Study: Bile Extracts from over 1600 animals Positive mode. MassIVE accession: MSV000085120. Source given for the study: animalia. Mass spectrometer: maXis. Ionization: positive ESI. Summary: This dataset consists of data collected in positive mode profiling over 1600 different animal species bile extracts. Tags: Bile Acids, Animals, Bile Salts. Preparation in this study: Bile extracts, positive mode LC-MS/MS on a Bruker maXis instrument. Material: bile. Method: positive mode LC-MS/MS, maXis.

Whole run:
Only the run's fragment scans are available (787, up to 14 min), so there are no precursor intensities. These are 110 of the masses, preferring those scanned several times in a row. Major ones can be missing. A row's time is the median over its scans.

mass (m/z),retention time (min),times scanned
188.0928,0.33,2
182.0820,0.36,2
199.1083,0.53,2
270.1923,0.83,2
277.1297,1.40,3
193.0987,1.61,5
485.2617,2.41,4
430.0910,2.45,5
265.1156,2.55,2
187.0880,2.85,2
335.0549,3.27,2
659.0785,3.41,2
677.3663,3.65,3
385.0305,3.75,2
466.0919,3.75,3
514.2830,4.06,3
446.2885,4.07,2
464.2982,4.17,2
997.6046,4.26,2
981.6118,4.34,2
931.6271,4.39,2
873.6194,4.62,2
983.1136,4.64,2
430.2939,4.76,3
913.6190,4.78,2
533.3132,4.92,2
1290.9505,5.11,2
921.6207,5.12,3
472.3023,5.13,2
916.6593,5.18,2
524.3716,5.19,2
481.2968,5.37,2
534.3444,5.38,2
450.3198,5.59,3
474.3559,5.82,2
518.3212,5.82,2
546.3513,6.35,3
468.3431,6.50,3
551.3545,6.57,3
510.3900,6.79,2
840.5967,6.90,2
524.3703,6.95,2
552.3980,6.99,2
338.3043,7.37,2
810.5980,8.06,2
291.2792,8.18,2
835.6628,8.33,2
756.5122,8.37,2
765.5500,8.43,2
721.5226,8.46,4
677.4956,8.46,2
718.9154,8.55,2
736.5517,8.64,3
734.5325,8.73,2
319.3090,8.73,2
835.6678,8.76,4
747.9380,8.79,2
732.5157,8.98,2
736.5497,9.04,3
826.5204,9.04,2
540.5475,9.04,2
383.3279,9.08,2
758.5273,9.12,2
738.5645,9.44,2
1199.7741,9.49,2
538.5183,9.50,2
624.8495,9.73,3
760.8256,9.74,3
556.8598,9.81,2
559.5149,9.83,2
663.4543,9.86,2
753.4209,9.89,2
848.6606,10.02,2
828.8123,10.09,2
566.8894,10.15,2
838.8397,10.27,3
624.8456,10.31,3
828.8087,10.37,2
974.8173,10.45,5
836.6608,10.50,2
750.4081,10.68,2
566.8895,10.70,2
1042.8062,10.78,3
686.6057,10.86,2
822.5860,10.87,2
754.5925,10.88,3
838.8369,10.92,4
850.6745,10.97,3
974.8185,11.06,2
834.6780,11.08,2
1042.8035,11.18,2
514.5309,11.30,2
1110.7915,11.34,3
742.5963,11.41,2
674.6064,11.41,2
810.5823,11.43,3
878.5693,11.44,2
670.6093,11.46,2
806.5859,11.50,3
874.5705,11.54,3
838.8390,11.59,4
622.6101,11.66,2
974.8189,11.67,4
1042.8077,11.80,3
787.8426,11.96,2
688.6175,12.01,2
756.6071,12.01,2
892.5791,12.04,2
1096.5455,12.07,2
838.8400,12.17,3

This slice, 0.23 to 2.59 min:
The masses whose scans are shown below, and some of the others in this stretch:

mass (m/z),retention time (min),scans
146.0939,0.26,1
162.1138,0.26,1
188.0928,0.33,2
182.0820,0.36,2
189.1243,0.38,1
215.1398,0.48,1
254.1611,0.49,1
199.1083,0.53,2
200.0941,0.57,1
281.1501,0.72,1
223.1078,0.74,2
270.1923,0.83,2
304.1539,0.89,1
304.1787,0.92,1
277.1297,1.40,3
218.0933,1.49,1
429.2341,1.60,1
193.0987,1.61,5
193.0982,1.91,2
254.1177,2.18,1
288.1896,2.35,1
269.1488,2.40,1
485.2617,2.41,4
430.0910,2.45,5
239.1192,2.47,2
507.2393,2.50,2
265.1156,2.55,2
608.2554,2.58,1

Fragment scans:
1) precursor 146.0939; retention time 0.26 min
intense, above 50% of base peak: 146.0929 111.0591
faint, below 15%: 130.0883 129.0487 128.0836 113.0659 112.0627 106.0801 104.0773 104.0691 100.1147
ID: Precursor loses H2O to 128.0836.

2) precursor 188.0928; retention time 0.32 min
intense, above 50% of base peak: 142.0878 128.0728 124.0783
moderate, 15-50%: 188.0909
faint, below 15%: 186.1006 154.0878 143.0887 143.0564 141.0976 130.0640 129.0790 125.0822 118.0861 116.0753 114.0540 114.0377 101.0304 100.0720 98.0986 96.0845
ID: Precursor loses CH2O2 to 142.0878, C2H4O2 to 128.0728, CH2O2 + H2O to 124.0783.

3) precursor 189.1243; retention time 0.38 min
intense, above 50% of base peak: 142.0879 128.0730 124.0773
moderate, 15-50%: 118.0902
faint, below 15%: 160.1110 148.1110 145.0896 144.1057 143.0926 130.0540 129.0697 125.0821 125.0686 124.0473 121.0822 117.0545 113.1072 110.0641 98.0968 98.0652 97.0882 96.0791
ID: Small ions: 117.0545 C5H9O3+, 113.1072 C6H13N2+, 98.0968 C6H12N+.

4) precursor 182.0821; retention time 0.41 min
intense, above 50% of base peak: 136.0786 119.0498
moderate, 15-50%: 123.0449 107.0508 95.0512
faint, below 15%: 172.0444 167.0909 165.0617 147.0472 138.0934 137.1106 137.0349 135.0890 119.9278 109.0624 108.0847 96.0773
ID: The ion is C9H12NO3+. A better scan would help confirm this.

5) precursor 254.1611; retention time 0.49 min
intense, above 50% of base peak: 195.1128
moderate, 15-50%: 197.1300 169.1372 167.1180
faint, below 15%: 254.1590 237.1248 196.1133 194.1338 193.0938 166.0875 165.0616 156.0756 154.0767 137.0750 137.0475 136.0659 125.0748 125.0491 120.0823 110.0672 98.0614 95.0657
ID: Tentatively Verpacamide A, NC(N)=NCCCC1NC(=O)C2CCCN2C1=O or a related isomer (C11H19N5O2, [M+H]+).
Peaks:
254.1590: C11H20N5O2+ (precursor)
197.1300: C10H17N2O2+ loss of CH3N3
195.1128: C10H15N2O2+ loss of CH5N3
167.1180: C9H15N2O+ loss of C2H5N3O
120.0823: C8H10N+
98.0614: C5H8NO+

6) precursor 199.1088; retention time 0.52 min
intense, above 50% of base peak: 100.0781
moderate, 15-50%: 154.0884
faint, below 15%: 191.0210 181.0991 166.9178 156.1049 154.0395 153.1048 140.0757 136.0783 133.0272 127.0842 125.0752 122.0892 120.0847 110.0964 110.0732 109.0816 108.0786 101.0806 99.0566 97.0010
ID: Precursor loses CH3NO to 154.0884, CH2O2 to 153.1048.

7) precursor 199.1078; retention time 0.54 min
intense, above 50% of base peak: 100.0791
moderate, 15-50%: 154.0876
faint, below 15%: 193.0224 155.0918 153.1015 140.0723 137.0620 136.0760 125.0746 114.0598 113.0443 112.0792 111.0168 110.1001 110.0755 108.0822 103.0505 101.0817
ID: Ion formula probably C9H15N2O3+. Another ion of the same compound would help confirm this. Some main peaks are unassigned, so the spectrum may be mixed.

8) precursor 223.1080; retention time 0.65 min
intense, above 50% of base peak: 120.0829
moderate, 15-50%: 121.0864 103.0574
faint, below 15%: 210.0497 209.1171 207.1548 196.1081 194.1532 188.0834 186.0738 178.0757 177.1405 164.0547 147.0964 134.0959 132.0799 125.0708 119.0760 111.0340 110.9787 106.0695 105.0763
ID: Likely formula C11H14N2O3 ([M+H]+, ion C11H15N2O3+). Some main peaks are unassigned, so the spectrum may be mixed.

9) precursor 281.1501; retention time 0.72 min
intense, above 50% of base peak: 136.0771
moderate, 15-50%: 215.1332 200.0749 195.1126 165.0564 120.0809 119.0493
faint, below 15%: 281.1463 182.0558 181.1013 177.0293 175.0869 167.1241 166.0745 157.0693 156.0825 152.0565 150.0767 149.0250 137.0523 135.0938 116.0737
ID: Ion formula probably C14H21N2O4+. A better scan would help confirm this.
Peaks:
195.1126: C10H15N2O2+ loss of C4H6O2
175.0869: C10H11N2O+
165.0564: C9H9O3+
156.0825: C11H10N+
150.0767: C5H12NO4+
149.0250: C8H5O3+
136.0771: C8H10NO+
120.0809: C8H10N+
119.0493: C8H7O+

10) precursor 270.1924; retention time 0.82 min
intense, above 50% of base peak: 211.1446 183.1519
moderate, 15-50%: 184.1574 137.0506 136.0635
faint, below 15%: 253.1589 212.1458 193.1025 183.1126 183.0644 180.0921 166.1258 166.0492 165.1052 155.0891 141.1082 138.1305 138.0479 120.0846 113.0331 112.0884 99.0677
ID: Ion formula probably C12H24N5O2+. A better scan would help confirm this.

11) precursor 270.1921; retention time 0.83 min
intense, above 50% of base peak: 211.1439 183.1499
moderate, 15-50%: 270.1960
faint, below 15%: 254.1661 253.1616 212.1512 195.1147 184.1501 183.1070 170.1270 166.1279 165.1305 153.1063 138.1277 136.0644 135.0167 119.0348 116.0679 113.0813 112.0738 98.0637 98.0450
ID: Tentatively cyclo(L-Leu-Arg), CC(C)CC1NC(=O)C(CCCNC(=N)N)NC1=O or a related isomer (C12H23N5O2, [M+H]+).
Peaks:
270.1960: C12H24N5O2+ (precursor)
212.1512: C9H18N5O+ loss of C3H6O
211.1439: C11H19N2O2+ loss of CH5N3
195.1147: C10H15N2O2+ loss of C2H9N3
183.1499: C10H19N2O+ loss of C2H5N3O
170.1270: C8H16N3O+
138.1277: C9H16N+
119.0348: C5H3N4+
113.0813: C4H9N4+
Candidates for C12H23N5O2 [M+H]+, with the chance of each:
cyclo(L-Leu-Arg), CC(C)CC1NC(=O)C(CCCNC(=N)N)NC1=O 0.43
CCC(C)C1NC(=O)C(CCCNC(=N)N)NC1=O (in silico) 0.06
not listed 0.51

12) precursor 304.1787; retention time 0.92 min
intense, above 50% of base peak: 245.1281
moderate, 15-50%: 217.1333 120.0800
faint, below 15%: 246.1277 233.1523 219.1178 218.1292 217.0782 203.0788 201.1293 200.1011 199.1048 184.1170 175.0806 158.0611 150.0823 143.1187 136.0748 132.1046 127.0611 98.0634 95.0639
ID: Ion formula probably C15H22N5O2+. A better scan would help confirm this.
Peaks:
245.1281: C14H17N2O2+ loss of CH5N3
218.1292: C12H16N3O+ loss of C3H6N2O
217.1333: C13H17N2O+ loss of C2H5N3O
158.0611: C10H8NO+
143.1187: C7H15N2O+
136.0748: C8H10NO+
127.0611: C4H7N4O+
120.0800: C8H10N+
Candidates for C15H21N5O2 [M+H]+, with the chance of each:
N=C(N)NCCCC1NC(=O)C(Cc2ccccc2)NC1=O 0.40
not listed 0.60

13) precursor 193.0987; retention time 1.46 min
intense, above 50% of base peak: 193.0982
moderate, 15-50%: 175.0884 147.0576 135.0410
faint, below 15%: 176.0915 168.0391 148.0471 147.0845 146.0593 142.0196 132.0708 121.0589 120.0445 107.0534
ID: Precursor loses H2O to 175.0884, C2H6O to 147.0576.

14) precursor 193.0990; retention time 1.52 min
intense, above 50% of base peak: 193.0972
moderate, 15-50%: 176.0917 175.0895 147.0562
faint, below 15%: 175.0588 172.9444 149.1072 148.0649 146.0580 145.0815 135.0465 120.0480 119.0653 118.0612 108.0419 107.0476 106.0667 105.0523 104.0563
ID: Likely calcium adduct ion: CaC6H19NO3+.

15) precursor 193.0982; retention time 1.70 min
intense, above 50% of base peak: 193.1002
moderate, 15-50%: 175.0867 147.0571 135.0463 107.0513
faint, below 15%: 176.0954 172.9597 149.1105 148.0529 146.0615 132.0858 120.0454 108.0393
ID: Likely calcium adduct ion: CaC6H19NO3+.

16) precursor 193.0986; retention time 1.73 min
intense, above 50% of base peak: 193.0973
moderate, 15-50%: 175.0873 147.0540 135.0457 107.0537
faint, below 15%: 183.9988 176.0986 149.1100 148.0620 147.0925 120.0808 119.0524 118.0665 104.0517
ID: Precursor loses H2O to 175.0873, CO2 to 149.1100, CH2O2 to 147.0925, C2H5NO2 to 118.0665.

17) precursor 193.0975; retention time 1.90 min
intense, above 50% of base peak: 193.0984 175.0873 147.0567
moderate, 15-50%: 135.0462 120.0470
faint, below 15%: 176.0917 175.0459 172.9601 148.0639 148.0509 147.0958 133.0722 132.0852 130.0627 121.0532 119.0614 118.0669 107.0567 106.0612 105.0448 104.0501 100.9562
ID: Likely calcium adduct ion: CaC6H19NO3+.

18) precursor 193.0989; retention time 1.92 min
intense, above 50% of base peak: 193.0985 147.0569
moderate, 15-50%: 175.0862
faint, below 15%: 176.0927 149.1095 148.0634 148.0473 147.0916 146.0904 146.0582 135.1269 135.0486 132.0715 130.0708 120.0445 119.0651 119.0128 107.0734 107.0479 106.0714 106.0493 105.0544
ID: Likely calcium adduct ion: CaC6H19NO3+.

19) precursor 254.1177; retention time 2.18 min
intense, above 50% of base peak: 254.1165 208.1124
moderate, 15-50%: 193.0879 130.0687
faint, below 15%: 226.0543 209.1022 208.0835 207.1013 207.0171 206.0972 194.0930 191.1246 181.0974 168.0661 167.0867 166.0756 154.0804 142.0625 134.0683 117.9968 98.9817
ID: Ion formula probably C16H16NO2+.
Peaks:
254.1165: C16H16NO2+ (precursor)
208.1124: C15H14N+ loss of CH2O2
206.0972: C15H12N+ loss of CH4O2
167.0867: C13H11+ loss of C3H5NO2

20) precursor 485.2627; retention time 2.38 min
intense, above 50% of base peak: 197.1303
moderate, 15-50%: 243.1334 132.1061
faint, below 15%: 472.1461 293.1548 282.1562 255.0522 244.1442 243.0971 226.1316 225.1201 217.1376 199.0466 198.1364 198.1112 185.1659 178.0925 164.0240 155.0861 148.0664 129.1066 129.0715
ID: The ion is C22H37N4O8+. A better scan would help confirm this.
Peaks:
293.1548: C20H21O2+
282.1562: C11H24NO7+
244.1442: C14H18N3O+
243.1334: C11H19N2O4+
243.0971: C10H15N2O5+
225.1201: C6H17N4O5+
197.1303: C10H17N2O2+
185.1659: C10H21N2O+
155.0861: C12H11+
129.0715: C10H9+

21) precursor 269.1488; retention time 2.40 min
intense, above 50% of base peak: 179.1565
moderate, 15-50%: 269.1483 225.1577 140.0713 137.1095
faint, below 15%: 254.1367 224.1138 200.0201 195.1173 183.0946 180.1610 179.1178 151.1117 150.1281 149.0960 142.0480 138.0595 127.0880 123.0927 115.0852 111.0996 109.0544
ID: Candidate ion formulas, none certain: C13H21N2O4+ 0.27. Precursor loses C5H8O4 to 137.1095. Small ions: 123.0927 C7H11N2+, 115.0852 C5H11N2O+.

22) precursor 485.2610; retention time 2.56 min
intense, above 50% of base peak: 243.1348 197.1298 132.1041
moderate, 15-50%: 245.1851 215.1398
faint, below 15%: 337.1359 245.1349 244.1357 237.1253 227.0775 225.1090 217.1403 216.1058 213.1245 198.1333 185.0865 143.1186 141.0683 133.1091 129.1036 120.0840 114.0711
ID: Ion formula probably C22H37N4O8+. A better scan would help confirm this.
Peaks:
245.1851: C12H25N2O3+
245.1349: C19H17+
243.1348: C11H19N2O4+
215.1398: C10H19N2O3+
213.1245: C10H17N2O3+
197.1298: C10H17N2O2+
141.0683: C11H9+

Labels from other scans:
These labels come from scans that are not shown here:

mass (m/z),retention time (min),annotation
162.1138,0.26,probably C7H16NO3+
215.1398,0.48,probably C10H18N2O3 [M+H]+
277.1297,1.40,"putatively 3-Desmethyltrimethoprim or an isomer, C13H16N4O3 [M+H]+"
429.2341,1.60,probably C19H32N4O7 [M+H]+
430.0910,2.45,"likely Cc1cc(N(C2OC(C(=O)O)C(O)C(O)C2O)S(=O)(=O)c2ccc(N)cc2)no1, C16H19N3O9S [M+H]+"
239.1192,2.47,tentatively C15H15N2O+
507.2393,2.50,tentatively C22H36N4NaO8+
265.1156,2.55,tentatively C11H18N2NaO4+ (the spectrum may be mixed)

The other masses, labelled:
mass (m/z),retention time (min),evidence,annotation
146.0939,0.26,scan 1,unknown
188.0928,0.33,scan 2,unknown
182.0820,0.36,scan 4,probably C9H12NO3+
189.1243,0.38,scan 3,unknown
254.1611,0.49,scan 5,"tentatively Verpacamide A or an isomer, C11H19N5O2 [M+H]+"
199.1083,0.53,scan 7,tentatively C9H15N2O3+ (the spectrum may be mixed)
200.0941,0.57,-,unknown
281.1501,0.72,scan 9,tentatively C14H21N2O4+
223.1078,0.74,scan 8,probably C11H14N2O3 [M+H]+ (the spectrum may be mixed)
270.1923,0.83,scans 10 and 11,"tentatively cyclo(L-Leu-Arg) or an isomer, C12H23N5O2 [M+H]+"
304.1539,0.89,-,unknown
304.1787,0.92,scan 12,tentatively C15H22N5O2+
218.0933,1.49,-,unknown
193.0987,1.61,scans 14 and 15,probably a calcium adduct ion
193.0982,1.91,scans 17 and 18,probably a calcium adduct ion
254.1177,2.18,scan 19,tentatively C16H16NO2+
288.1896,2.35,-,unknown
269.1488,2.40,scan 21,unknown
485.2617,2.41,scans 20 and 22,probably C22H37N4O8+
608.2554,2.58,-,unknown